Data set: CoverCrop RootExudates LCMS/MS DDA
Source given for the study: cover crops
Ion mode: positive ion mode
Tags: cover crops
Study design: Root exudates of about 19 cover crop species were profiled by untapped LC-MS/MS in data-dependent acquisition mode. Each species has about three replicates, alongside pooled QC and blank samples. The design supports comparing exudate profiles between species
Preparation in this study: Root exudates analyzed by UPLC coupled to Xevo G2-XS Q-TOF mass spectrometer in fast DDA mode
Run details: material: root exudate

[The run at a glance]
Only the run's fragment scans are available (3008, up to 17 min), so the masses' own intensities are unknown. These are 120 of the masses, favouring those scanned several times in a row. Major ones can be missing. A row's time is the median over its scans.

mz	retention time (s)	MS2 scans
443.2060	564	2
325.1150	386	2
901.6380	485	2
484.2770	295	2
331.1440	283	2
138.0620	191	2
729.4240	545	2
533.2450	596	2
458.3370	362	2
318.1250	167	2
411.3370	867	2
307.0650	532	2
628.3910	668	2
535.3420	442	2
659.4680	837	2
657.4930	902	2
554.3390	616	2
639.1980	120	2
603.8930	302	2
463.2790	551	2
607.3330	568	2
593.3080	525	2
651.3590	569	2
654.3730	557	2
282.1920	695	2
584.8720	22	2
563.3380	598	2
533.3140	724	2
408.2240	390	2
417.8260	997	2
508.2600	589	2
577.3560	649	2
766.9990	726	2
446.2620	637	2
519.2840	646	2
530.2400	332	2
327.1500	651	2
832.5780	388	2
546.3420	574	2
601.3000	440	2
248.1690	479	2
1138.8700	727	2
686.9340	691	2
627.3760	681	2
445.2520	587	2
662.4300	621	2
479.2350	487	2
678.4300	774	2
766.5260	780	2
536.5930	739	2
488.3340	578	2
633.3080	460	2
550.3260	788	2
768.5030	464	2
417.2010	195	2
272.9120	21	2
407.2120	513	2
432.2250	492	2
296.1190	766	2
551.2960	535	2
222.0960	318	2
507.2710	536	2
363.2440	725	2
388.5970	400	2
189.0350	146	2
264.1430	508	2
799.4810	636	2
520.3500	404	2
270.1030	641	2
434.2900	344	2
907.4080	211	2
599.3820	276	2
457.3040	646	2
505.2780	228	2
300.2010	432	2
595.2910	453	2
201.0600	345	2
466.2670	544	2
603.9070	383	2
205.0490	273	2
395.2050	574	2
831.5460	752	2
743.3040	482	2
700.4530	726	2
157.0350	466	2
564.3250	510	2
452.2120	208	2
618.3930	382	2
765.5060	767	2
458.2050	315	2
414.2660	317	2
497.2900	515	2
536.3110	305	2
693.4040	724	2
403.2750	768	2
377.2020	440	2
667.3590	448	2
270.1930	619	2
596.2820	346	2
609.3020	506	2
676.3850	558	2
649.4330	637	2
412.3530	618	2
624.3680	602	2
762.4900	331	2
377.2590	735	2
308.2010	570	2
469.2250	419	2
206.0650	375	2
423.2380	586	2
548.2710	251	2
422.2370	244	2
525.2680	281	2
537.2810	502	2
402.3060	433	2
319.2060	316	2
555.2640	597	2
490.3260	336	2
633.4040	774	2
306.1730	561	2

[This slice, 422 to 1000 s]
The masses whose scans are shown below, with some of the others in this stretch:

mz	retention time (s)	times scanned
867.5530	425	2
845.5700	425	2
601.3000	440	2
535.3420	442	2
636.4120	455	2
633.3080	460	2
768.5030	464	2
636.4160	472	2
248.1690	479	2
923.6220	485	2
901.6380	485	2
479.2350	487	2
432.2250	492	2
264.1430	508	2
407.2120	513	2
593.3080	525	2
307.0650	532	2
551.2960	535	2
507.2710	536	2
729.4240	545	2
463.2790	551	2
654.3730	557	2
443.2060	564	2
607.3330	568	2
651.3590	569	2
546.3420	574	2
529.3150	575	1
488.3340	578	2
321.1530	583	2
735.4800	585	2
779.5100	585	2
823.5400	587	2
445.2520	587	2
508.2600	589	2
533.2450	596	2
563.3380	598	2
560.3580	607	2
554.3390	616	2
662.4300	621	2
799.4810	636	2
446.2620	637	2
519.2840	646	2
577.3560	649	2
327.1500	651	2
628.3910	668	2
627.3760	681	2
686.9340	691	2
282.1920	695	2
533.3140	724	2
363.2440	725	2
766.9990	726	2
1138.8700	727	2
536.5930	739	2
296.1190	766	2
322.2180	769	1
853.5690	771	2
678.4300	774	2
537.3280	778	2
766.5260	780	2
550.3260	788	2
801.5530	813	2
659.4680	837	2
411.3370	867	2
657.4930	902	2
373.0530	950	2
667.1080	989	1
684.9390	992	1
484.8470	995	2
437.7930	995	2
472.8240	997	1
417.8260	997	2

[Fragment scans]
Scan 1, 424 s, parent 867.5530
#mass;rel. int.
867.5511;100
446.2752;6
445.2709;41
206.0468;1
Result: Best ion formula, uncertain: C40H84N4NaO10S2+. This ion alone may not settle the call. Estimated probability 0.69.

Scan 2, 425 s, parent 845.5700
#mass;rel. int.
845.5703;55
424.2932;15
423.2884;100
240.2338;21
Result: Best ion formula, uncertain: C40H85N4O10S2+. Estimated probability 0.71.
Peak assignments:
- m/z 240.2338 C15H30NO+
- m/z 845.5703 C40H85N4O10S2+ (precursor)

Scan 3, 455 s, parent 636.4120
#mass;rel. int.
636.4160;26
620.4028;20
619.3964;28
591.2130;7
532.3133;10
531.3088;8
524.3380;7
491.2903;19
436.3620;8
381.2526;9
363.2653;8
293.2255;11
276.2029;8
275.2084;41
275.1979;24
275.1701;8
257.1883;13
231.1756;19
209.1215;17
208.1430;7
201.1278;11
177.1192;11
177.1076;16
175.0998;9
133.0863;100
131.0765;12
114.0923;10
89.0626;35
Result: Best ion formula, uncertain: C28H62NO14+. This spectrum alone may not be enough to confirm it. Estimated probability 0.52.
Peak assignments:
- m/z 133.0863 C6H13O3+
- m/z 201.1278 C14H17O+
- m/z 231.1756 C16H23O+
- m/z 257.1883 C18H25O+
- m/z 275.1979 C18H27O2+
- m/z 293.2255 C22H29+
- m/z 436.3620 C23H50NO6+
- m/z 524.3380 C25H50NO10+
- m/z 636.4160 C28H62NO14+ (precursor)

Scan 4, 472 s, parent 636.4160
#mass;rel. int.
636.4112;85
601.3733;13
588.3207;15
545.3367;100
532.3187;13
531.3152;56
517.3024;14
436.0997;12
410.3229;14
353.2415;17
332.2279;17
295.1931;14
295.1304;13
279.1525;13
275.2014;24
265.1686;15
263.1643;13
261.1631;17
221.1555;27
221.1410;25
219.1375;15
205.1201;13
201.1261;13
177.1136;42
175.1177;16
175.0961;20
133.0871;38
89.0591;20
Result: Best ion formula, uncertain: C28H62NO14+. This spectrum alone may not be enough to confirm it. Estimated probability 0.53.
Peak assignments:
- m/z 89.0591 C4H9O2+
- m/z 133.0871 C6H13O3+
- m/z 175.0961 C8H15O4+
- m/z 177.1136 C8H17O4+
- m/z 201.1261 C14H17O+
- m/z 219.1375 C14H19O2+
- m/z 221.1555 C14H21O2+
- m/z 261.1631 C20H21+
- m/z 263.1643 C16H23O3+
- m/z 275.2014 C18H27O2+
- m/z 295.1304 C19H19O3+
- m/z 636.4112 C28H62NO14+ (precursor)

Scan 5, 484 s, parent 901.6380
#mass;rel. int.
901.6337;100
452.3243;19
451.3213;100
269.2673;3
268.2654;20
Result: Best ion formula, uncertain: C44H93N4O10S2+. Estimated probability 0.71.
Peak assignments:
- m/z 268.2654 C17H34NO+
- m/z 901.6337 C44H93N4O10S2+ (precursor)

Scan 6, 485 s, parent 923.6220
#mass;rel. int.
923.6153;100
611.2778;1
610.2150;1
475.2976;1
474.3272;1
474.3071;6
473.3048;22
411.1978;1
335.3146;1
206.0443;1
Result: Best ion formula, uncertain: C44H92N4NaO10S2+. This ion alone may not settle the call. Estimated probability 0.63.

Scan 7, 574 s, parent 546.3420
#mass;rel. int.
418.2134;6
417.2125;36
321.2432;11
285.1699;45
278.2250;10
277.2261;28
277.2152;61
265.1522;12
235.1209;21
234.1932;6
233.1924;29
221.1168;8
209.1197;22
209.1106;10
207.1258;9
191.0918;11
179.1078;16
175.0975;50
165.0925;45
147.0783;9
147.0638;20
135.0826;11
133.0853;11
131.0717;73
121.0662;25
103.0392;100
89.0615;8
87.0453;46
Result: Best ion formula, uncertain: C31H48NO7+. Estimated probability 0.72.
Peak assignments:
- m/z 87.0453 C4H7O2+
- m/z 103.0392 C4H7O3+
- m/z 121.0662 C8H9O+
- m/z 131.0717 C6H11O3+
- m/z 147.0638 C6H11O4+
- m/z 165.0925 C10H13O2+
- m/z 175.0975 C8H15O4+
- m/z 179.1078 C11H15O2+
- m/z 191.0918 C8H15O5+
- m/z 221.1168 C13H17O3+
- m/z 277.2152 C18H29O2+
- m/z 285.1699 C15H25O5+
- m/z 321.2432 C20H33O3+

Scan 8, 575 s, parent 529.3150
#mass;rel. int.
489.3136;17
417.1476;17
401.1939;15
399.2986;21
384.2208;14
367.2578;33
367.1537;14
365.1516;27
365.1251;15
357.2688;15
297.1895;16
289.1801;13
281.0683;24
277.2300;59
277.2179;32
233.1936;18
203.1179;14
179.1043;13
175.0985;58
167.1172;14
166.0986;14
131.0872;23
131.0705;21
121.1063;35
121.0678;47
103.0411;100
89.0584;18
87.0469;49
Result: Best ion formula, uncertain: C31H45O7+. This ion alone may not settle the call. Much of the strong signal is not assigned to this ion.

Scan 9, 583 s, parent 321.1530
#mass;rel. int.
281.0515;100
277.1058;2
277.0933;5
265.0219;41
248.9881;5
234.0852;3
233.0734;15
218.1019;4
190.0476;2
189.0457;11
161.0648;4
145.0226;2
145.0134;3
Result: Likely siloxane background ion. Estimated probability 0.95.

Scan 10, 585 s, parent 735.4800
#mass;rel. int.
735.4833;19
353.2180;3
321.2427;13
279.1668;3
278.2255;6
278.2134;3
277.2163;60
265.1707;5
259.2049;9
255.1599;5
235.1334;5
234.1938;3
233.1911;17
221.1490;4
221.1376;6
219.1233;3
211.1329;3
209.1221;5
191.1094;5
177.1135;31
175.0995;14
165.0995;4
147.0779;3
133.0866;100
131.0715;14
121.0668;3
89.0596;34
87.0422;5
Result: [M+H]+ of C38H70O13; a weak lead is CCCCCCCCc1ccc(OCCOCCOCCOCCOCCOCCOCCOCCOCCOCCOCCOCCO)cc1 or something close to it. Estimated probability 0.51.
Peak assignments:
- m/z 89.0596 C4H9O2+
- m/z 131.0715 C6H11O3+
- m/z 133.0866 C6H13O3+
- m/z 177.1135 C8H17O4+
- m/z 221.1376 C10H21O5+
- m/z 233.1911 C16H25O+
- m/z 235.1334 C14H19O3+
- m/z 255.1599 C14H23O4+
- m/z 259.2049 C18H27O+
- m/z 277.2163 C18H29O2+
- m/z 321.2427 C20H33O3+
- m/z 735.4833 C38H71O13+ (precursor)

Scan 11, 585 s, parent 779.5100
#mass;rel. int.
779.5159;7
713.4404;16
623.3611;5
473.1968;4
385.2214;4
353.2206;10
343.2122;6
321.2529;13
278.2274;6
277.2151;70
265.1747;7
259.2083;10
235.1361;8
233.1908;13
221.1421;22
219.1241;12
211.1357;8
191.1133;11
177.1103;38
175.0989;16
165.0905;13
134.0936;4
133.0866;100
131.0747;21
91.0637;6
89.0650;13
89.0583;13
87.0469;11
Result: Best ion formula, uncertain: C40H75O14+. This ion alone may not settle the call. Estimated probability 0.54.
Peak assignments:
- m/z 89.0583 C4H9O2+
- m/z 133.0866 C6H13O3+
- m/z 165.0905 C10H13O2+
- m/z 219.1241 C10H19O5+
- m/z 233.1908 C16H25O+
- m/z 277.2151 C18H29O2+
- m/z 343.2122 C18H31O6+
- m/z 385.2214 C20H33O7+
- m/z 623.3611 C30H55O13+
- m/z 713.4404 C38H65O12+
- m/z 779.5159 C40H75O14+ (precursor)

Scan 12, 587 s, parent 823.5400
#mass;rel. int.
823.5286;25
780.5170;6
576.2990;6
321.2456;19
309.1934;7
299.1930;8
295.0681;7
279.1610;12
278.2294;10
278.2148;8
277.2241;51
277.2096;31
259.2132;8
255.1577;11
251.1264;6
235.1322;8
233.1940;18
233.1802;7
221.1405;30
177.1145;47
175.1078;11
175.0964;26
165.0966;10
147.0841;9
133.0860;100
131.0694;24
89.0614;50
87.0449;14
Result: Best ion formula, uncertain: C42H79O15+. This ion alone may not settle the call. Estimated probability 0.75.
Peak assignments:
- m/z 87.0449 C4H7O2+
- m/z 131.0694 C6H11O3+
- m/z 133.0860 C6H13O3+
- m/z 175.0964 C8H15O4+
- m/z 221.1405 C10H21O5+
- m/z 235.1322 C14H19O3+
- m/z 251.1264 C14H19O4+
- m/z 255.1577 C14H23O4+
- m/z 279.1610 C16H23O4+
- m/z 295.0681 C10H15O10+
- m/z 309.1934 C14H29O7+
- m/z 321.2456 C20H33O3+

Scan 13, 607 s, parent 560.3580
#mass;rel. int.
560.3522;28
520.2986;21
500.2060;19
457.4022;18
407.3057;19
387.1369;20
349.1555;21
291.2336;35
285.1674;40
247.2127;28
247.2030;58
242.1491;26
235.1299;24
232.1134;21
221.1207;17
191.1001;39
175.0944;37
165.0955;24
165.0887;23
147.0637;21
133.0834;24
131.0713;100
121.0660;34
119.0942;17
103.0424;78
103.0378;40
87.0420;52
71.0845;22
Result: Best ion formula, uncertain: C32H50NO7+. This scan alone may not settle the call. Estimated probability 0.80.
Peak assignments:
- m/z 71.0845 C5H11+
- m/z 103.0378 C4H7O3+
- m/z 121.0660 C8H9O+
- m/z 131.0713 C6H11O3+
- m/z 147.0637 C6H11O4+
- m/z 232.1134 C17H14N+
- m/z 285.1674 C15H25O5+
- m/z 291.2336 C19H31O2+
- m/z 560.3522 C32H50NO7+ (precursor)

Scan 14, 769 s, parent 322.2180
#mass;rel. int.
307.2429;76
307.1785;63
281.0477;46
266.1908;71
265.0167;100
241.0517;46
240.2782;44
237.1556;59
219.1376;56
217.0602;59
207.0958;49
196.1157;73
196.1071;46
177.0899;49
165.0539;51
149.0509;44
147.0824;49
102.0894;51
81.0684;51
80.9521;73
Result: Likely siloxane background ion. This scan alone may not settle the call. Estimated probability 0.93.

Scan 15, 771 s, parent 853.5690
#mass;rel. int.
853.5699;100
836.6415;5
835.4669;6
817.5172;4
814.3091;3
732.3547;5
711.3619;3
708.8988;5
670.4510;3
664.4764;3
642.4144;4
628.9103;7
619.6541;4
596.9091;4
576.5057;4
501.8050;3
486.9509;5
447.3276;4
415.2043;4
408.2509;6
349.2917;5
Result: Best ion formula, uncertain: C46H82N2O10P+.

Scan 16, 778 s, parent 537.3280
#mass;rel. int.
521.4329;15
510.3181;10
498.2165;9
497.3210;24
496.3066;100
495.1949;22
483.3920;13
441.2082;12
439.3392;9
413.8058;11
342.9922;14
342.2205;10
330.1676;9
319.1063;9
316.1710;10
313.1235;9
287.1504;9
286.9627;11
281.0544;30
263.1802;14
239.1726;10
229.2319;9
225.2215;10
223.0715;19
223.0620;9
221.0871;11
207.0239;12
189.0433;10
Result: Likely siloxane background ion. This scan alone may not settle the call. Estimated probability 0.93.

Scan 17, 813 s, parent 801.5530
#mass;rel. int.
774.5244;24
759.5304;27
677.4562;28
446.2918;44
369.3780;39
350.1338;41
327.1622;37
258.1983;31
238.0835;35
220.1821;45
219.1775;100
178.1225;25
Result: Best ion formula, uncertain: C48H73N4O6+. Estimated probability 0.32.
Peak assignments:
- m/z 178.1225 C11H16NO+
- m/z 350.1338 C16H20N3O6+
- m/z 446.2918 C26H40NO5+
- m/z 759.5304 C47H71N2O6+ (loss of CH2N2)

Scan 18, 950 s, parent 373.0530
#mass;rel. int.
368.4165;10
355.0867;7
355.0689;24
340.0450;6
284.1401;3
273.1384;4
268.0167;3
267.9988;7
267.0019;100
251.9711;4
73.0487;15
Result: Likely siloxane background ion. Estimated probability 0.95.

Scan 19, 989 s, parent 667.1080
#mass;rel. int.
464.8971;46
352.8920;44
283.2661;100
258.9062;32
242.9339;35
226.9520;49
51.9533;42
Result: Likely inorganic or metal-containing ion. Estimated probability 0.65.

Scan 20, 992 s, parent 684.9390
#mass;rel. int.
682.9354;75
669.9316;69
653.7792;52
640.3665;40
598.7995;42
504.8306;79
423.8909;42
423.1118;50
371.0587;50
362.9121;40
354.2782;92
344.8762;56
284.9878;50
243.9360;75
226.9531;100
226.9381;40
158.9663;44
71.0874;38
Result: Likely inorganic or metal-containing ion. Estimated probability 0.65.

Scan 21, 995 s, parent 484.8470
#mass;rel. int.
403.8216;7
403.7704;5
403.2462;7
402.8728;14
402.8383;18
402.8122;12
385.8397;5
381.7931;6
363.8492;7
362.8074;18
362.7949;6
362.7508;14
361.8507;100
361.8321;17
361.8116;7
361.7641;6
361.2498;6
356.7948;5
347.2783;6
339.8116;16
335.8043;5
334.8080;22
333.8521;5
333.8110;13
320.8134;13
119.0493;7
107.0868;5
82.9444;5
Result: Likely inorganic or metal-containing ion. Estimated probability 0.65.

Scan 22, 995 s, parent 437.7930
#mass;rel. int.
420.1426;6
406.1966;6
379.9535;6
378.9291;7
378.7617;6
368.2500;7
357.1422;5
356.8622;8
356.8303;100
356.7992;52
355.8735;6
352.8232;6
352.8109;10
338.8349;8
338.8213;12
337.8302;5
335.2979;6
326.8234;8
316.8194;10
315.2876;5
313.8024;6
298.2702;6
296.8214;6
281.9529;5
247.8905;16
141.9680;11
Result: Likely inorganic or metal-containing ion. Estimated probability 0.65.

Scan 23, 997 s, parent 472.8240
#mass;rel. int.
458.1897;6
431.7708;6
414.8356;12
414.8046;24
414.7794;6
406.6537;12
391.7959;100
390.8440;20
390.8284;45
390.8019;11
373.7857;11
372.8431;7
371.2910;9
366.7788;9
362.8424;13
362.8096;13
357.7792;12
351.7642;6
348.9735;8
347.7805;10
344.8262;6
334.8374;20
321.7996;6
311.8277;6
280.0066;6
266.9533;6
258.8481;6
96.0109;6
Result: Likely inorganic or metal-containing ion. Estimated probability 0.65.

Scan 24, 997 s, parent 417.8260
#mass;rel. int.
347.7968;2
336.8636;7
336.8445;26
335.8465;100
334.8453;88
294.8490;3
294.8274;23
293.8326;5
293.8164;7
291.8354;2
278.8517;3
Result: Likely inorganic or metal-containing ion. Estimated probability 0.80.

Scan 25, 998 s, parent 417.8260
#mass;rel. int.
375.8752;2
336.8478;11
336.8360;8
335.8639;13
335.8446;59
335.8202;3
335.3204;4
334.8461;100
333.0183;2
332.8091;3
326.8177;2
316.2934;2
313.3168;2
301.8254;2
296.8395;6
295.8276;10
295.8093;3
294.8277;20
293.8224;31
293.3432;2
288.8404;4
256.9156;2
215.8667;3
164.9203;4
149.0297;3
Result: Likely inorganic or metal-containing ion. Estimated probability 0.80.

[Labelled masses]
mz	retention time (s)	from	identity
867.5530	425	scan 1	tentatively C40H84N4NaO10S2+
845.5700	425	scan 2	tentatively C40H85N4O10S2+
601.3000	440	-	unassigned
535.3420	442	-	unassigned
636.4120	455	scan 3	tentatively C28H62NO14+, in a PEG-type series, so probably a contaminant
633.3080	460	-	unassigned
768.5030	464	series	likely an ethoxylated polymer, in a series 44.026 Da apart in neutral mass
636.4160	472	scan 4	tentatively C28H62NO14+, in a PEG-type series, so probably a contaminant
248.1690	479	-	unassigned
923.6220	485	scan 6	tentatively C44H92N4NaO10S2+
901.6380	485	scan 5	tentatively C44H93N4O10S2+
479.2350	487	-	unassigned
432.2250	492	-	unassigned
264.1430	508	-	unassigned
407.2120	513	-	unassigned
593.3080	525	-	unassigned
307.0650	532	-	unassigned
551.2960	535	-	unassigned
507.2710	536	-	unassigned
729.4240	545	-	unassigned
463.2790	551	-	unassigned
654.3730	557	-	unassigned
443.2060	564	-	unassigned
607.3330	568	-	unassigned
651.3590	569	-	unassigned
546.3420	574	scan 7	tentatively C31H48NO7+, in a PEG-type series, so probably a contaminant
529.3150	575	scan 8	tentatively C31H45O7+ (the spectrum may be mixed)
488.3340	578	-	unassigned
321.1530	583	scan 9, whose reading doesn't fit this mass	unassigned
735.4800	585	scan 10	tentatively CCCCCCCCc1ccc(OCCOCCOCCOCCOCCOCCOCCOCCOCCOCCOCCOCCO)cc1 or an isomer, C38H70O13 [M+H]+, usually a lab contaminant
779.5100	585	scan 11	tentatively C40H75O14+, in a PEG-type series, so probably a contaminant
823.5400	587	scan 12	tentatively C42H79O15+, in a PEG-type series, so probably a contaminant
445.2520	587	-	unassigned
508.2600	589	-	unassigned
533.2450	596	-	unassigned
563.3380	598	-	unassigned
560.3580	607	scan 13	tentatively C32H50NO7+, in a PEG-type series, so probably a contaminant
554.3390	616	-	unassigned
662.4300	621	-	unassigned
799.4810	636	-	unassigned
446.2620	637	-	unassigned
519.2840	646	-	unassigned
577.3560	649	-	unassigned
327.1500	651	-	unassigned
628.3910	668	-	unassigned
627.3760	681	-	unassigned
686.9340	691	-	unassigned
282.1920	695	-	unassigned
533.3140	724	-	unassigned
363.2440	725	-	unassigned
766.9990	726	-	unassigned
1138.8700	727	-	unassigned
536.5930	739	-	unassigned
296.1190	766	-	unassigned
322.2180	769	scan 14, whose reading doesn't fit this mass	unassigned
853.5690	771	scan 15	tentatively C46H82N2O10P+
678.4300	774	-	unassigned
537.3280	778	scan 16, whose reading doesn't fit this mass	unassigned
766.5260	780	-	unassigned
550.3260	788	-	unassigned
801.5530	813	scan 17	tentatively C48H73N4O6+
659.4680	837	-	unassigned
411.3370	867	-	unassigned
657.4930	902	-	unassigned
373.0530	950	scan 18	probably a siloxane background ion
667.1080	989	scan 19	probably an inorganic or metal-containing ion
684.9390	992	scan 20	probably an inorganic or metal-containing ion
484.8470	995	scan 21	probably an inorganic or metal-containing ion
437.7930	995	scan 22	probably an inorganic or metal-containing ion
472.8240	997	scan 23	probably an inorganic or metal-containing ion
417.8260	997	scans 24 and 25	probably an inorganic or metal-containing ion